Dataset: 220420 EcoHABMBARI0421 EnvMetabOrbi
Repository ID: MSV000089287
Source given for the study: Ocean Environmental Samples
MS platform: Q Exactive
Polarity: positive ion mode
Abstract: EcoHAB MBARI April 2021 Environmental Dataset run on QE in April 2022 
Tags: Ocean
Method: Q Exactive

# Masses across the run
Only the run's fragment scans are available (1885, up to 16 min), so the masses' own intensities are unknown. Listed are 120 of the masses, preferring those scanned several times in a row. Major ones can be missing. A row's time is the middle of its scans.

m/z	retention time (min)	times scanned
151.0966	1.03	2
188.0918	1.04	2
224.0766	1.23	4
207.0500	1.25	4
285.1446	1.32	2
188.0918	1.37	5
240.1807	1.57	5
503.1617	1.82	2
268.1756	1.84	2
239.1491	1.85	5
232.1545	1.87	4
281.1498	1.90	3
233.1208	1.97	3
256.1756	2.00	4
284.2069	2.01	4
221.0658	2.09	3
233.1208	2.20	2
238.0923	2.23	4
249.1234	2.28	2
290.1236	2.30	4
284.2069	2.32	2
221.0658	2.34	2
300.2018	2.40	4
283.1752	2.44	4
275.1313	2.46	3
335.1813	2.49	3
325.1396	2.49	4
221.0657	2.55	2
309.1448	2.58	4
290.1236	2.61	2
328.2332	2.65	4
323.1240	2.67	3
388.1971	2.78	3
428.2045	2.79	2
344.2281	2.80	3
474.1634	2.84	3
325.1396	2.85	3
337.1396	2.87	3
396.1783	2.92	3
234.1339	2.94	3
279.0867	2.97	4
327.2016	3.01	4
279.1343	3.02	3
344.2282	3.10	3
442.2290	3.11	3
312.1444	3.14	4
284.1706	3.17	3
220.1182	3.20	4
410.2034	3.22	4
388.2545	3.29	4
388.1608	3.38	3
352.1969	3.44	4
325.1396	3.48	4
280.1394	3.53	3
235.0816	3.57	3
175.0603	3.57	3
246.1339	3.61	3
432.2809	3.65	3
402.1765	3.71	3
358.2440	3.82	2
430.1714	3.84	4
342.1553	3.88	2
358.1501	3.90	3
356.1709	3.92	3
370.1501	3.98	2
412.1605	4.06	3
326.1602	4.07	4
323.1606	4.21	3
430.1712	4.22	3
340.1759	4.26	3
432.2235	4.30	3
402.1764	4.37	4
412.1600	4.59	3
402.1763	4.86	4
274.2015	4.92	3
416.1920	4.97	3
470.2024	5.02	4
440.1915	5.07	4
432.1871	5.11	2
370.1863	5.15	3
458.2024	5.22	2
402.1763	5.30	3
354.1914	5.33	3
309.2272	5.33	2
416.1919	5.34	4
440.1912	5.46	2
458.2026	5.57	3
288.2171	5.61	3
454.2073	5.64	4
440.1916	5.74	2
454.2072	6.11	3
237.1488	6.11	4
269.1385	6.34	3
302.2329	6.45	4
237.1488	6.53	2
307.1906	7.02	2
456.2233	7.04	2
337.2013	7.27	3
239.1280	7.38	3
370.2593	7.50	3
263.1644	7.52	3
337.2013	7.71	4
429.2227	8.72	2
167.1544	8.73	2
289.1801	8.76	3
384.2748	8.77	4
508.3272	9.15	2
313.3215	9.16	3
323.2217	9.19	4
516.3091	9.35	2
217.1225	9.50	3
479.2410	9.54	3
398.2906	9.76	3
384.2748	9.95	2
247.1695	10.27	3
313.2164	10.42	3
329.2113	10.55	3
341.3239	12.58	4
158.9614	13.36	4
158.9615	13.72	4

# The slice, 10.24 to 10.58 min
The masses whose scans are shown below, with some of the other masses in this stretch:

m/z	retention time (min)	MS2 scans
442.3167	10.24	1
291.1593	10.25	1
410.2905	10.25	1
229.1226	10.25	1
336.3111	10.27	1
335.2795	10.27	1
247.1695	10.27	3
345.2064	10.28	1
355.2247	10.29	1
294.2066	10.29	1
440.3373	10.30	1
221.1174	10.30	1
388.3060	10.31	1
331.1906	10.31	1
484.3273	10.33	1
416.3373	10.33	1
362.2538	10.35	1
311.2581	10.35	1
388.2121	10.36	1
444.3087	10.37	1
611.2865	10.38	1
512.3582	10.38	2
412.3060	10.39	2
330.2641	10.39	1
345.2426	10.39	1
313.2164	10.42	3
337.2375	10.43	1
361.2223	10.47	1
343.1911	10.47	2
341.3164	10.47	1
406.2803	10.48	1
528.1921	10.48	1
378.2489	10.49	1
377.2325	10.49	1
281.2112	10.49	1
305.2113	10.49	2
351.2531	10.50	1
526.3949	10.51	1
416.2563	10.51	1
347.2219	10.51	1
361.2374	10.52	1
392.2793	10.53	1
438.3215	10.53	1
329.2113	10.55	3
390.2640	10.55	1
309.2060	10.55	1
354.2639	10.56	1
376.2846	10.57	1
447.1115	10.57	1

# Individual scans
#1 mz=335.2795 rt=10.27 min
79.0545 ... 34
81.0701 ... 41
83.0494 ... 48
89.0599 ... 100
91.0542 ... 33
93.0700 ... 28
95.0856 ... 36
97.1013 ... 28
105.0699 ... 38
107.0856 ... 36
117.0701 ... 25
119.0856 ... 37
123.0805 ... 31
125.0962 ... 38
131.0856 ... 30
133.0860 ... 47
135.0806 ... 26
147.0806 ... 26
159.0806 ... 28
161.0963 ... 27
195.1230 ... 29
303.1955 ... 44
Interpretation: Ion C18H39O5+, likely [M+H]+ of C18H38O5; structure open. Confidence 0.91. Likely class: Organooxygen compounds. A better scan would help confirm this.
Peaks: 195.1230: C8H19O5+ (C10H20 lost); 135.0806: C9H11O+; 131.0856: C10H11+; 125.0962: C8H13O+; 123.0805: C8H11O+; 119.0856: C9H11+; 117.0701: C9H9+; 107.0856: C8H11+; 105.0699: C8H9+; 97.1013: C7H13+; 95.0856: C7H11+; 93.0700: C7H9+; 91.0542: C7H7+; 83.0494: C5H7O+; 81.0701: C6H9+; 79.0545: C6H7+

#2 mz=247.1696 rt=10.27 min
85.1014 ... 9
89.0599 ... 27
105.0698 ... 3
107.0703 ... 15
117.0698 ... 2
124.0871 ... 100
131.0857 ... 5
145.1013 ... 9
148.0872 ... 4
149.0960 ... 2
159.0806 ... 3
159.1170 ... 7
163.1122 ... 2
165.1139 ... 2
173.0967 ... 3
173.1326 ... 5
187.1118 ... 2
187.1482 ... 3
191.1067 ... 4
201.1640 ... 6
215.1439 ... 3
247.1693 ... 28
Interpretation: The ion is C16H23O2+.

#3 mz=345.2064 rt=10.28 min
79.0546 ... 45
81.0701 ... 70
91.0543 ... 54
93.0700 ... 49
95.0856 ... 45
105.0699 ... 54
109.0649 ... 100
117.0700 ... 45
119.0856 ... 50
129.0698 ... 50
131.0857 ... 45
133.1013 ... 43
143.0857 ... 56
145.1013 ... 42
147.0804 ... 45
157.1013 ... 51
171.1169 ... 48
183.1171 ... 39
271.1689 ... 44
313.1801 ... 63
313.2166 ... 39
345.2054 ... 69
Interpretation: The ion is C21H29O4+. Confidence 1.00.
Peaks: 345.2054: precursor; 313.1801: C20H25O3+ (CH4O lost); 271.1689: C18H23O2+ (C3H6O2 lost); 183.1171: C14H15+ (C7H14O4 lost); 171.1169: C13H15+ (C8H14O4 lost); 157.1013: C12H13+ (C9H16O4 lost); 147.0804: C10H11O+ (C11H18O3 lost); 145.1013: C11H13+; 143.0857: C11H11+; 133.1013: C10H13+; 131.0857: C10H11+; 129.0698: C10H9+; 119.0856: C9H11+; 117.0700: C9H9+; 109.0649: C7H9O+; 105.0699: C8H9+; 95.0856: C7H11+; 93.0700: C7H9+; 91.0543: C7H7+; 81.0701: C6H9+; 79.0546: C6H7+

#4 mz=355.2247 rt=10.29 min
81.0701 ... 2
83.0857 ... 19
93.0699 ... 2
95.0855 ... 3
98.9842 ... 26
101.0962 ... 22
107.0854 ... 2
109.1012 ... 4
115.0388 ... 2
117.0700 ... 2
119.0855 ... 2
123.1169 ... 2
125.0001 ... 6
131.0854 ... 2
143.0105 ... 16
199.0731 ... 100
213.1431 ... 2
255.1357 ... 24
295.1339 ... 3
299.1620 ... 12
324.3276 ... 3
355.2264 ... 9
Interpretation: Ion C16H36O6P+, likely [M+H]+ of C16H35O6P; structure open. Confidence 0.98.
Peaks: 355.2264: precursor; 299.1620: C12H28O6P+ (C4H8 lost); 255.1357: C10H24O5P+ (C6H12O lost); 199.0731: C6H16O5P+ (C10H20O lost); 143.0105: C2H8O5P+; 125.0001: C2H6O4P+; 109.1012: C8H13+; 101.0962: C6H13O+; 98.9842: H4O4P+; 83.0857: C6H11+
Ranked candidates for C16H35O6P [M+H]+: CCCCOCCOP(=O)(OCCCC)OCCOCCCC (in silico) (22%); not listed (78%)

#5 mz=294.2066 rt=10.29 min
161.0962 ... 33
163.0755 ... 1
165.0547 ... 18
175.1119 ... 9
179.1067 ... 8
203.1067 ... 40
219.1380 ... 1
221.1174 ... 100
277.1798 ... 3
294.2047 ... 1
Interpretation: The ion is C17H28NO3+. Confidence 1.00. Likely class: Benzene and substituted derivatives.
Peaks: 294.2047: precursor; 221.1174: C13H17O3+ (C4H11N lost); 179.1067: C11H15O2+ (C6H13NO lost); 175.1119: C12H15O+ (C5H13NO2 lost); 165.0547: C9H9O3+ (C8H19N lost); 161.0962: C11H13O+ (C6H15NO2 lost)

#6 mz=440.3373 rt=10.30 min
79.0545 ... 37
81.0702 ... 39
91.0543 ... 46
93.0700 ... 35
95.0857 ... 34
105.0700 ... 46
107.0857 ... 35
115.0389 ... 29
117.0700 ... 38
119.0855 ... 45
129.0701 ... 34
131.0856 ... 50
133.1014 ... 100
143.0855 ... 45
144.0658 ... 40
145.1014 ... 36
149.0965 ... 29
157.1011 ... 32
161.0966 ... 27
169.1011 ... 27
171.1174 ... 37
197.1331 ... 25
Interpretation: The ion is C25H46NO5+. Confidence 0.91.
Peaks: 197.1331: C15H17+; 171.1174: C13H15+; 169.1011: C13H13+; 161.0966: C11H13O+; 157.1011: C12H13+; 149.0965: C10H13O+; 145.1014: C11H13+; 143.0855: C11H11+; 133.1014: C10H13+; 131.0856: C10H11+; 129.0701: C10H9+; 119.0855: C9H11+; 117.0700: C9H9+; 115.0389: C5H7O3+; 107.0857: C8H11+; 105.0700: C8H9+; 95.0857: C7H11+; 93.0700: C7H9+; 91.0543: C7H7+; 81.0702: C6H9+; 79.0545: C6H7+

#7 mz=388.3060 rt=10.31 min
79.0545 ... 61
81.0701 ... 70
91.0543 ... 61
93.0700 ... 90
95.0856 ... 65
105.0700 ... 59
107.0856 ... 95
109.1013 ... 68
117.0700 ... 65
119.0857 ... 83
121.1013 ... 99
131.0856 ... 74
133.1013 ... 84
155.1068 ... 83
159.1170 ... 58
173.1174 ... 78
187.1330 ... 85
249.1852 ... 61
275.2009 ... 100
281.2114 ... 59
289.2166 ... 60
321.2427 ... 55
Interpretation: Tentative composition C21H42NO5+. A better scan would help confirm this. Confidence 0.80.
Peaks: 321.2427: C20H33O3+; 289.2166: C19H29O2+; 275.2009: C18H27O2+; 187.1330: C10H19O3+; 173.1174: C9H17O3+; 159.1170: C12H15+; 155.1068: C9H15O2+; 133.1013: C10H13+; 131.0856: C10H11+; 121.1013: C9H13+; 119.0857: C9H11+; 117.0700: C9H9+; 109.1013: C8H13+; 107.0856: C8H11+; 105.0700: C8H9+; 95.0856: C7H11+; 93.0700: C7H9+; 91.0543: C7H7+; 81.0701: C6H9+; 79.0545: C6H7+

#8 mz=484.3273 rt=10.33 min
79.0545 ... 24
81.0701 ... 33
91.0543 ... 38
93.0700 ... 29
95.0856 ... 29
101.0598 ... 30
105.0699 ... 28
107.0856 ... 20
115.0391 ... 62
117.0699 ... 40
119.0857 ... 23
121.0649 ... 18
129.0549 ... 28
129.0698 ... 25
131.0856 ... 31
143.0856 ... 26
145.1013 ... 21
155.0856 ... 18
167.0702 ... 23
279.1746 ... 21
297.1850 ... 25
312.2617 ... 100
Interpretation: Tentative composition C26H46NO7+. Confidence 0.51.
Peaks: 167.0702: C9H11O3+; 155.0856: C12H11+; 145.1013: C11H13+; 143.0856: C11H11+; 131.0856: C10H11+; 129.0698: C10H9+; 129.0549: C6H9O3+; 121.0649: C8H9O+; 119.0857: C9H11+; 117.0699: C9H9+; 115.0391: C5H7O3+; 107.0856: C8H11+; 105.0699: C8H9+; 101.0598: C5H9O2+; 95.0856: C7H11+; 93.0700: C7H9+; 91.0543: C7H7+; 81.0701: C6H9+; 79.0545: C6H7+

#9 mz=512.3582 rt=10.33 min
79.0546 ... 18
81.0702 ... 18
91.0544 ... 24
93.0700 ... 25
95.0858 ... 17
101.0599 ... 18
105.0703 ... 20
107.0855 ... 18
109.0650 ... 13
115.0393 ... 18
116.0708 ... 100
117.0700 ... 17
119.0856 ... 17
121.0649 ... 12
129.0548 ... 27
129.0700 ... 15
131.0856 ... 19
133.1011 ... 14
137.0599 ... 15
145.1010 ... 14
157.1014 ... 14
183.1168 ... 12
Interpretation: Tentative composition C28H50NO7+. Confidence 0.60.
Peaks: 183.1168: C14H15+; 157.1014: C12H13+; 145.1010: C11H13+; 137.0599: C8H9O2+; 133.1011: C10H13+; 131.0856: C10H11+; 129.0700: C10H9+; 129.0548: C6H9O3+; 121.0649: C8H9O+; 119.0856: C9H11+; 117.0700: C9H9+; 116.0708: C5H10NO2+; 115.0393: C5H7O3+; 109.0650: C7H9O+; 107.0855: C8H11+; 105.0703: C8H9+; 101.0599: C5H9O2+; 95.0858: C7H11+; 93.0700: C7H9+; 91.0544: C7H7+; 81.0702: C6H9+; 79.0546: C6H7+

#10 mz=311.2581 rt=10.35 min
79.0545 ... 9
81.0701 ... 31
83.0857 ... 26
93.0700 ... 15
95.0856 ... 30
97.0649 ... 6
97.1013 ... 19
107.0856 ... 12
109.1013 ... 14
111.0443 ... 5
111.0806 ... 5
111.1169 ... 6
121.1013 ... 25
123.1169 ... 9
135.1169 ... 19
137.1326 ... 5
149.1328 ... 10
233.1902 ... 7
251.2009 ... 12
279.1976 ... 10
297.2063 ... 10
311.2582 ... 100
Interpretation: The ion is C19H35O3+. Confidence 1.00.
Peaks: 311.2582: precursor; 251.2009: C16H27O2+ (C3H8O lost); 233.1902: C16H25O+; 149.1328: C11H17+ (C8H18O3 lost); 137.1326: C10H17+ (C9H18O3 lost); 135.1169: C10H15+ (C9H20O3 lost); 123.1169: C9H15+ (C10H20O3 lost); 121.1013: C9H13+ (C10H22O3 lost); 111.1169: C8H15+; 111.0806: C7H11O+; 111.0443: C6H7O2+; 109.1013: C8H13+; 107.0856: C8H11+; 97.1013: C7H13+; 97.0649: C6H9O+; 95.0856: C7H11+; 93.0700: C7H9+; 83.0857: C6H11+; 81.0701: C6H9+; 79.0545: C6H7+

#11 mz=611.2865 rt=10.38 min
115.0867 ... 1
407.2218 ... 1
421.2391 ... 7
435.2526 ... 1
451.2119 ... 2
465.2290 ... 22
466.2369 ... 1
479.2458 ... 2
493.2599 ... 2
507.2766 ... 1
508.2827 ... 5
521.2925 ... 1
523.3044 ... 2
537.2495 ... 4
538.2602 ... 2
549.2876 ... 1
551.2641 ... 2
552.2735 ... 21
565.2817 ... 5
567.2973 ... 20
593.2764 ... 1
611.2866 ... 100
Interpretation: Ion C35H39N4O6+, likely [M+H]+ of C35H38N4O6; structure open. Confidence 0.94. Likely class: Tetrapyrroles and derivatives.
Peaks: 611.2866: precursor; 567.2973: C34H39N4O4+ (CO2 lost); 565.2817: C34H37N4O4+ (CH2O2 lost); 549.2876: C34H37N4O3+ (CH2O3 lost); 538.2602: C34H36NO5+ (CH3N3O lost); 537.2495: C32H33N4O4+ (C3H6O2 lost); 465.2290: C29H29N4O2+ (C6H10O4 lost); 435.2526: C28H35O4+ (C7H4N4O2 lost); 407.2218: C26H31O4+; 115.0867: C5H11N2O+

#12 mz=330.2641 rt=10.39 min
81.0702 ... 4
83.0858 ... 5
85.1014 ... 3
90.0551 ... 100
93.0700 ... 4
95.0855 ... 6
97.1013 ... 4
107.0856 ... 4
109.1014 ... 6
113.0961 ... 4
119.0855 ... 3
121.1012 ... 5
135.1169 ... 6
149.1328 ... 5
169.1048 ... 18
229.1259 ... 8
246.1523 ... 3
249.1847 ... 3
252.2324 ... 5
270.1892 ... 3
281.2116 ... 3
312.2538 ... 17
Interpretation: Ion C18H36NO4+, likely [M+H]+ of C18H35NO4; structure open. Confidence 0.97. Likely class: Carboxylic acids and derivatives.
Peaks: 312.2538: C18H34NO3+ (H2O lost); 252.2324: C16H30NO+ (C2H6O3 lost); 149.1328: C11H17+; 135.1169: C10H15+; 121.1012: C9H13+; 109.1014: C8H13+; 107.0856: C8H11+; 97.1013: C7H13+; 95.0855: C7H11+; 90.0551: C3H8NO2+; 83.0858: C6H11+; 81.0702: C6H9+

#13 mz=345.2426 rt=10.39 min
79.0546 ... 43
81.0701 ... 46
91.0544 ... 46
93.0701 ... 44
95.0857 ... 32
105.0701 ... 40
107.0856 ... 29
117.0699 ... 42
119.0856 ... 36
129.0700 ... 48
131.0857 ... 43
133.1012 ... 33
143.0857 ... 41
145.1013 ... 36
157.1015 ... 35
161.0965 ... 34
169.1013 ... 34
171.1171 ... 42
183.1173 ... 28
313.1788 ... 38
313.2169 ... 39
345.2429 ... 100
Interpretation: The ion is C22H33O3+. Confidence 1.00.
Peaks: 345.2429: precursor; 313.2169: C21H29O2+ (CH4O lost); 183.1173: C14H15+ (C8H18O3 lost); 171.1171: C13H15+ (C9H18O3 lost); 169.1013: C13H13+ (C9H20O3 lost); 161.0965: C11H13O+ (C11H20O2 lost); 157.1015: C12H13+ (C10H20O3 lost); 145.1013: C11H13+; 143.0857: C11H11+; 133.1012: C10H13+; 131.0857: C10H11+; 129.0700: C10H9+; 119.0856: C9H11+; 117.0699: C9H9+; 107.0856: C8H11+; 105.0701: C8H9+; 95.0857: C7H11+; 93.0701: C7H9+; 91.0544: C7H7+; 81.0701: C6H9+; 79.0546: C6H7+

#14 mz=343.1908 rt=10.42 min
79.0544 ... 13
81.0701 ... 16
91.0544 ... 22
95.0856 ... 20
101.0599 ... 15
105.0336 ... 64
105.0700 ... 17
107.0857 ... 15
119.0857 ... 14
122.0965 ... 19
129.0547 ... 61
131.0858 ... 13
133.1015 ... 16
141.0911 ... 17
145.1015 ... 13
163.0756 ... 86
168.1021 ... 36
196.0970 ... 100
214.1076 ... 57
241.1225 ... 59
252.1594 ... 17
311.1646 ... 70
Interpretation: Ion C21H27O4+, likely [M+H]+ of C21H26O4; structure open. Confidence 0.87.
Peaks: 311.1646: C20H23O3+ (CH4O lost); 241.1225: C16H17O2+ (C5H10O2 lost); 163.0756: C10H11O2+ (C11H16O2 lost); 145.1015: C11H13+ (C10H14O4 lost); 141.0911: C8H13O2+; 133.1015: C10H13+; 131.0858: C10H11+; 129.0547: C6H9O3+; 119.0857: C9H11+; 107.0857: C8H11+; 105.0700: C8H9+; 105.0336: C7H5O+; 101.0599: C5H9O2+; 95.0856: C7H11+; 91.0544: C7H7+; 81.0701: C6H9+; 79.0544: C6H7+

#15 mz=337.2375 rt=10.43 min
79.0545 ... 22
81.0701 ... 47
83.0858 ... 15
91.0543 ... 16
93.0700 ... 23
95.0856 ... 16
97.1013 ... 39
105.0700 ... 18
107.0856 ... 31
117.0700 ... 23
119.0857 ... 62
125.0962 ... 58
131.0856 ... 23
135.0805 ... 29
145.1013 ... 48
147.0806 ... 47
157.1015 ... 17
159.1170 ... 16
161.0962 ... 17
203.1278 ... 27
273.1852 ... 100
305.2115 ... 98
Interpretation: The ion is C20H33O4+. Confidence 1.00.
Peaks: 305.2115: C19H29O3+ (CH4O lost); 273.1852: C18H25O2+; 203.1278: C10H19O4+ (C10H14 lost); 161.0962: C11H13O+ (C9H20O3 lost); 159.1170: C12H15+ (C8H18O4 lost); 157.1015: C12H13+; 147.0806: C10H11O+ (C10H22O3 lost); 145.1013: C11H13+ (C9H20O4 lost); 135.0805: C9H11O+; 131.0856: C10H11+; 125.0962: C8H13O+; 119.0857: C9H11+; 117.0700: C9H9+; 107.0856: C8H11+; 105.0700: C8H9+; 97.1013: C7H13+; 95.0856: C7H11+; 93.0700: C7H9+; 91.0543: C7H7+; 83.0858: C6H11+; 81.0701: C6H9+; 79.0545: C6H7+

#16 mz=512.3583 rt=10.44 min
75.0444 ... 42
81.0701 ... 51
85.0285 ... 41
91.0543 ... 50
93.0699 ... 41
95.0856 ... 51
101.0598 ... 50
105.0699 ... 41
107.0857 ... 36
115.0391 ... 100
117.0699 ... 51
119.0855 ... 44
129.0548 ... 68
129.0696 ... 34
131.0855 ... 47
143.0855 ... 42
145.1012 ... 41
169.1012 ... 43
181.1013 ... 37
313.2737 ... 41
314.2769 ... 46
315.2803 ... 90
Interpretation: Fragments with one fitting formula: 169.1012 C13H13+, 145.1012 C11H13+, 143.0855 C11H11+, 131.0855 C10H11+, 129.0696 C10H9+, 129.0548 C6H9O3+, 119.0855 C9H11+, 117.0699 C9H9+, 115.0391 C5H7O3+, 107.0857 C8H11+, 105.0699 C8H9+, 101.0598 C5H9O2+, 95.0856 C7H11+, 93.0699 C7H9+, 91.0543 C7H7+, 85.0285 C4H5O2+, 81.0701 C6H9+, 75.0444 C3H7O2+. Possible markers: 91.0543 (benzyl or tropylium). Formula: undetermined. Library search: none.

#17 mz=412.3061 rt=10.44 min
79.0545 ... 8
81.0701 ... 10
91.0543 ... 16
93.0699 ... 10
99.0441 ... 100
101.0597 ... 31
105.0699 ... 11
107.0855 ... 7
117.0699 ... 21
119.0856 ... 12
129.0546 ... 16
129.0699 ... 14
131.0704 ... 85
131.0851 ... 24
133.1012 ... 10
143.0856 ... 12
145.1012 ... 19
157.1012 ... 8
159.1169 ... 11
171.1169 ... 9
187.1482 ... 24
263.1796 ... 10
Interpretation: Ion C23H42NO5+, likely [M+NH4]+ of C23H38O5; structure open. Confidence 0.96.
Peaks: 187.1482: C14H19+; 171.1169: C13H15+; 159.1169: C12H15+; 157.1012: C12H13+; 145.1012: C11H13+; 143.0856: C11H11+; 133.1012: C10H13+; 131.0851: C10H11+; 131.0704: C6H11O3+; 129.0699: C10H9+; 129.0546: C6H9O3+; 119.0856: C9H11+; 117.0699: C9H9+; 107.0855: C8H11+; 105.0699: C8H9+; 101.0597: C5H9O2+; 99.0441: C5H7O2+; 93.0699: C7H9+; 91.0543: C7H7+; 81.0701: C6H9+; 79.0545: C6H7+

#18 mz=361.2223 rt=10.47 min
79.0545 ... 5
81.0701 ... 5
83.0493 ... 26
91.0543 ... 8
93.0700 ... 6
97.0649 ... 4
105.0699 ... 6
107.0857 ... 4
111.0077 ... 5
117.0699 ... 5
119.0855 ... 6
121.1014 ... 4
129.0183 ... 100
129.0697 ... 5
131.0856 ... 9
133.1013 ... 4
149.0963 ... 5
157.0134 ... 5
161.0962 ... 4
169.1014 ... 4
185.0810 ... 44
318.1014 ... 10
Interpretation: [M+H]+ of C18H32O7; a weak lead is Tributyl citrate, CCCCOC(=O)CC(O)(CC(=O)OCCCC)C(=O)OCCCC or something close to it. Confidence 0.67.
Peaks: 185.0810: C9H13O4+ (C9H20O3 lost); 169.1014: C13H13+; 161.0962: C11H13O+; 157.0134: C6H5O5+; 149.0963: C10H13O+; 133.1013: C10H13+; 131.0856: C10H11+; 129.0697: C10H9+; 129.0183: C5H5O4+; 121.1014: C9H13+; 119.0855: C9H11+; 117.0699: C9H9+; 111.0077: C5H3O3+; 107.0857: C8H11+; 105.0699: C8H9+; 97.0649: C6H9O+; 93.0700: C7H9+; 91.0543: C7H7+; 83.0493: C5H7O+; 81.0701: C6H9+; 79.0545: C6H7+

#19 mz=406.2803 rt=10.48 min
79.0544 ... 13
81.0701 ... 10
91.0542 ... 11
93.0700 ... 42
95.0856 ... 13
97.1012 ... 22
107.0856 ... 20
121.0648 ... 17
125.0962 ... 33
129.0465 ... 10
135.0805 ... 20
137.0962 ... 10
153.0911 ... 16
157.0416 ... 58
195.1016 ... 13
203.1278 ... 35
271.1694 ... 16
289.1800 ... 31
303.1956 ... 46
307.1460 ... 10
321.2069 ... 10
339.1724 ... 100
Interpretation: Ion C20H40NO7+, likely [M+NH4]+ of C20H36O7; structure open. A better scan would help confirm this. Confidence 0.93.
Peaks: 321.2069: C19H29O4+; 303.1956: C19H27O3+; 289.1800: C18H25O3+; 203.1278: C10H19O4+; 195.1016: C11H15O3+; 153.0911: C9H13O2+; 137.0962: C9H13O+; 135.0805: C9H11O+; 125.0962: C8H13O+; 121.0648: C8H9O+; 107.0856: C8H11+; 97.1012: C7H13+; 95.0856: C7H11+; 93.0700: C7H9+; 91.0542: C7H7+; 81.0701: C6H9+; 79.0544: C6H7+

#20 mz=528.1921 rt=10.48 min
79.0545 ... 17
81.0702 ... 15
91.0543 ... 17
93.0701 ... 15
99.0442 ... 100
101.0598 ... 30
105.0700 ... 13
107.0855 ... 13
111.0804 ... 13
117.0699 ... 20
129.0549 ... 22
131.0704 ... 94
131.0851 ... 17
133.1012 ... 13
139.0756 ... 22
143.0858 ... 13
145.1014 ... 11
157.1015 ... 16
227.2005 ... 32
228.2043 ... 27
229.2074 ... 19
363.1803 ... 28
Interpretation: Fragments with one fitting formula: 157.1015 C12H13+, 145.1014 C11H13+, 143.0858 C11H11+, 139.0756 C8H11O2+, 133.1012 C10H13+, 131.0704 C6H11O3+, 129.0549 C6H9O3+, 117.0699 C9H9+, 111.0804 C7H11O+, 107.0855 C8H11+, 105.0700 C8H9+, 101.0598 C5H9O2+, 99.0442 C5H7O2+, 93.0701 C7H9+, 91.0543 C7H7+, 81.0702 C6H9+, 79.0545 C6H7+. Possible markers: 91.0543 (benzyl or tropylium). Formula: undetermined. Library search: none.

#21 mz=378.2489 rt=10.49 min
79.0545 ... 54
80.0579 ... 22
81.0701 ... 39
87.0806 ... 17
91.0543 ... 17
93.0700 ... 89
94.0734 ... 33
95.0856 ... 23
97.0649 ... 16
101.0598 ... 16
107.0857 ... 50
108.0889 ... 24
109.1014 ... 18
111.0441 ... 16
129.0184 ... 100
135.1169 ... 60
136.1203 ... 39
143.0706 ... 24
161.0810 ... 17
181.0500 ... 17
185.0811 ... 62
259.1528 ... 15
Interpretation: Comes out with scan 18, and the two masses fit one molecule, C18H32O7, as [M+H]+ there and [M+NH4]+ here. That would make the ion C18H36NO7+.
Peaks: 185.0811: C9H13O4+; 181.0500: C9H9O4+; 161.0810: C7H13O4+; 143.0706: C7H11O3+; 135.1169: C10H15+; 129.0184: C5H5O4+; 111.0441: C6H7O2+; 109.1014: C8H13+; 107.0857: C8H11+; 101.0598: C5H9O2+; 97.0649: C6H9O+; 95.0856: C7H11+; 93.0700: C7H9+; 91.0543: C7H7+; 87.0806: C5H11O+; 81.0701: C6H9+; 79.0545: C6H7+

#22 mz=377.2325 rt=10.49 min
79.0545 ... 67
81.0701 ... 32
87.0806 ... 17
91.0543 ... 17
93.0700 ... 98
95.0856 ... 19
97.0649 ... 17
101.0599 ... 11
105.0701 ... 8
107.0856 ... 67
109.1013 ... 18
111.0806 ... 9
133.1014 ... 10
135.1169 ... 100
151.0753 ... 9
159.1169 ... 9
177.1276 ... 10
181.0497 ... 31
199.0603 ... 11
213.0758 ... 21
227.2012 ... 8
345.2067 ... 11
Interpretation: The ion is C22H33O5+. Confidence 1.00.
Peaks: 345.2067: C21H29O4+ (CH4O lost); 227.2012: C14H27O2+ (C8H6O3 lost); 213.0758: C10H13O5+ (C12H20 lost); 199.0603: C9H11O5+ (C13H22 lost); 181.0497: C9H9O4+ (C13H24O lost); 177.1276: C12H17O+; 159.1169: C12H15+; 151.0753: C9H11O2+; 135.1169: C10H15+; 133.1014: C10H13+; 111.0806: C7H11O+; 109.1013: C8H13+; 107.0856: C8H11+; 105.0701: C8H9+; 101.0599: C5H9O2+; 97.0649: C6H9O+; 95.0856: C7H11+; 93.0700: C7H9+; 91.0543: C7H7+; 87.0806: C5H11O+; 81.0701: C6H9+; 79.0545: C6H7+

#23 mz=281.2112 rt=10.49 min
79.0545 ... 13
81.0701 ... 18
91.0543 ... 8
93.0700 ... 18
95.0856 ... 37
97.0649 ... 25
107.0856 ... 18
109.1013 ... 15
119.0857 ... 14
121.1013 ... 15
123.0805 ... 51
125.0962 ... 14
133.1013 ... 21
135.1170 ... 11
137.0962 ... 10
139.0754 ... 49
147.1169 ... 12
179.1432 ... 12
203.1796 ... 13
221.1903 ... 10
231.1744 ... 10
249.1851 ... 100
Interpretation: The ion is C17H29O3+. Confidence 1.00. Likely class: Fatty Acyls.
Peaks: 249.1851: C16H25O2+ (CH4O lost); 231.1744: C16H23O+; 221.1903: C15H25O+ (C2H4O2 lost); 203.1796: C15H23+ (C2H6O3 lost); 179.1432: C12H19O+ (C5H10O2 lost); 147.1169: C11H15+ (C6H14O3 lost); 139.0754: C8H11O2+ (C9H18O lost); 137.0962: C9H13O+ (C8H16O2 lost); 135.1170: C10H15+ (C7H14O3 lost); 133.1013: C10H13+ (C7H16O3 lost); 125.0962: C8H13O+ (C9H16O2 lost); 123.0805: C8H11O+ (C9H18O2 lost); 121.1013: C9H13+ (C8H16O3 lost); 119.0857: C9H11+ (C8H18O3 lost); 109.1013: C8H13+ (C9H16O3 lost); 107.0856: C8H11+ (C9H18O3 lost); 97.0649: C6H9O+ (C11H20O2 lost); 95.0856: C7H11+ (C10H18O3 lost); 93.0700: C7H9+ (C10H20O3 lost); 91.0543: C7H7+ (C10H22O3 lost); 81.0701: C6H9+; 79.0545: C6H7+

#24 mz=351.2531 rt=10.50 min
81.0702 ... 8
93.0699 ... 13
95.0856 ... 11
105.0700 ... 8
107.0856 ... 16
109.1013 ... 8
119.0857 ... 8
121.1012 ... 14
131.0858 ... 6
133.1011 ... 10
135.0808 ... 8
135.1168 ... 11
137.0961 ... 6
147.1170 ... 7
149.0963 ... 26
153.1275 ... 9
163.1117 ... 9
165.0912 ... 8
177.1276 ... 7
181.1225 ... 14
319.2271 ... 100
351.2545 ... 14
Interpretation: Ion C21H35O4+, likely [M+H]+ of C21H34O4; structure open. Confidence 0.74.
Peaks: 351.2545: precursor; 319.2271: C20H31O3+ (CH4O lost); 181.1225: C11H17O2+ (C10H18O2 lost); 177.1276: C12H17O+ (C9H18O3 lost); 165.0912: C10H13O2+ (C11H22O2 lost); 163.1117: C11H15O+ (C10H20O3 lost); 153.1275: C10H17O+ (C11H18O3 lost); 149.0963: C10H13O+; 147.1170: C11H15+; 137.0961: C9H13O+; 135.1168: C10H15+; 135.0808: C9H11O+; 133.1011: C10H13+; 131.0858: C10H11+; 121.1012: C9H13+; 119.0857: C9H11+; 109.1013: C8H13+; 107.0856: C8H11+; 105.0700: C8H9+; 95.0856: C7H11+; 93.0699: C7H9+; 81.0702: C6H9+

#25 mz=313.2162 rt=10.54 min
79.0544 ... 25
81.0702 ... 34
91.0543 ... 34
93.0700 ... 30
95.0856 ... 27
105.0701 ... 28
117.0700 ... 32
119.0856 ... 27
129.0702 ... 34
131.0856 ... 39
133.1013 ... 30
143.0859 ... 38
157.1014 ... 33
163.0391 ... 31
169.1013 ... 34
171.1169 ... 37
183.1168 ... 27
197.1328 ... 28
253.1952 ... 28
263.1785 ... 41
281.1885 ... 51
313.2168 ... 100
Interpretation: The ion is C21H29O2+. Confidence 1.00.
Peaks: 313.2168: precursor; 253.1952: C19H25+ (C2H4O2 lost); 197.1328: C15H17+ (C6H12O2 lost); 183.1168: C14H15+ (C7H14O2 lost); 171.1169: C13H15+ (C8H14O2 lost); 169.1013: C13H13+ (C8H16O2 lost); 157.1014: C12H13+ (C9H16O2 lost); 143.0859: C11H11+ (C10H18O2 lost); 133.1013: C10H13+ (C11H16O2 lost); 131.0856: C10H11+ (C11H18O2 lost); 129.0702: C10H9+ (C11H20O2 lost); 119.0856: C9H11+ (C12H18O2 lost); 117.0700: C9H9+ (C12H20O2 lost); 105.0701: C8H9+; 95.0856: C7H11+; 93.0700: C7H9+; 91.0543: C7H7+; 81.0702: C6H9+; 79.0544: C6H7+

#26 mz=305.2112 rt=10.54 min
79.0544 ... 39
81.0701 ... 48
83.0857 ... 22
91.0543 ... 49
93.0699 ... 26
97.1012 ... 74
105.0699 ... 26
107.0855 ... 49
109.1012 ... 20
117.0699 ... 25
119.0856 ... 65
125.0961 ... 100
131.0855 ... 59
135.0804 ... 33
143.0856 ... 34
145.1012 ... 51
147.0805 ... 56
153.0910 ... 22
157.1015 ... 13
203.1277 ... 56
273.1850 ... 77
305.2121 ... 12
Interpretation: The ion is C19H29O3+. Confidence 1.00.
Peaks: 305.2121: precursor; 273.1850: C18H25O2+ (CH4O lost); 157.1015: C12H13+ (C7H16O3 lost); 153.0910: C9H13O2+ (C10H16O lost); 147.0805: C10H11O+ (C9H18O2 lost); 145.1012: C11H13+ (C8H16O3 lost); 143.0856: C11H11+ (C8H18O3 lost); 135.0804: C9H11O+ (C10H18O2 lost); 131.0855: C10H11+ (C9H18O3 lost); 125.0961: C8H13O+ (C11H16O2 lost); 119.0856: C9H11+ (C10H18O3 lost); 117.0699: C9H9+ (C10H20O3 lost); 109.1012: C8H13+ (C11H16O3 lost); 107.0855: C8H11+ (C11H18O3 lost); 105.0699: C8H9+; 97.1012: C7H13+; 93.0699: C7H9+; 91.0543: C7H7+; 83.0857: C6H11+; 81.0701: C6H9+; 79.0544: C6H7+

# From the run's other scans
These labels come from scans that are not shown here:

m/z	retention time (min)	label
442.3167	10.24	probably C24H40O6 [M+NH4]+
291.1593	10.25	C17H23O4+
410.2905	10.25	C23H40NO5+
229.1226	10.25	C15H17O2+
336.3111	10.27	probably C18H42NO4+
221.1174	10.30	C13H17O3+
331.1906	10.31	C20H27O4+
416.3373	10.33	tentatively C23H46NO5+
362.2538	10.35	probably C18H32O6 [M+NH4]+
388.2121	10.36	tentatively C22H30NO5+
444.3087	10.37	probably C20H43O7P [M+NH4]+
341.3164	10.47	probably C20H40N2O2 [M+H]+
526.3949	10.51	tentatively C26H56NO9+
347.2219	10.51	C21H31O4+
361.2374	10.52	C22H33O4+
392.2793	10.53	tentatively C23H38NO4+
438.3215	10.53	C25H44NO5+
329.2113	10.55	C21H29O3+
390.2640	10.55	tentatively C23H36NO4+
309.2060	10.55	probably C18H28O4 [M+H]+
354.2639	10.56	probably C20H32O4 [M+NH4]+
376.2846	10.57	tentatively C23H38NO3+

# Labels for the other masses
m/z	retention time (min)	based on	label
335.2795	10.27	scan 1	probably C18H38O5 [M+H]+
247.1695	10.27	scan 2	probably C16H23O2+
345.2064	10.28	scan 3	C21H29O4+
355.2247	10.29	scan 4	probably C16H35O6P [M+H]+
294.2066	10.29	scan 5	C17H28NO3+
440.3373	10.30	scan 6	C25H46NO5+
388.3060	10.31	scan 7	tentatively C21H42NO5+
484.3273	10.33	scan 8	tentatively C26H46NO7+
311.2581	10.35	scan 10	C19H35O3+
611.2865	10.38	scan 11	probably C35H38N4O6 [M+H]+
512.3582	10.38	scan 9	tentatively C28H50NO7+
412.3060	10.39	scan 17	probably C23H38O5 [M+NH4]+
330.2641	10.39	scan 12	probably C18H35NO4 [M+H]+
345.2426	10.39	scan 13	C22H33O3+
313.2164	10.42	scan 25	C21H29O2+
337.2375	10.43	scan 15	C20H33O4+
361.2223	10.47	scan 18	tentatively Tributyl citrate or an isomer, C18H32O7 [M+H]+, usually a lab contaminant
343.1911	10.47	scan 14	probably C21H26O4 [M+H]+
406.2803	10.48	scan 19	probably C20H36O7 [M+NH4]+
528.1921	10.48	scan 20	unknown
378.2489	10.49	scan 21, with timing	probably [M+NH4]+ of the molecule that gives 361.2223 (tentatively Tributyl citrate or an isomer), usually a lab contaminant
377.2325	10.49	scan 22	C22H33O5+
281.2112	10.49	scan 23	C17H29O3+
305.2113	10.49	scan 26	C19H29O3+
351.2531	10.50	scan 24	probably C21H34O4 [M+H]+
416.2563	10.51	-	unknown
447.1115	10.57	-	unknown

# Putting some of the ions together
- At 10.47 min, 2 masses probably come from one molecule, tentatively Tributyl citrate or an isomer (C18H32O7), usually a lab contaminant: 361.2223 [M+H]+ and 378.2489 [M+NH4]+.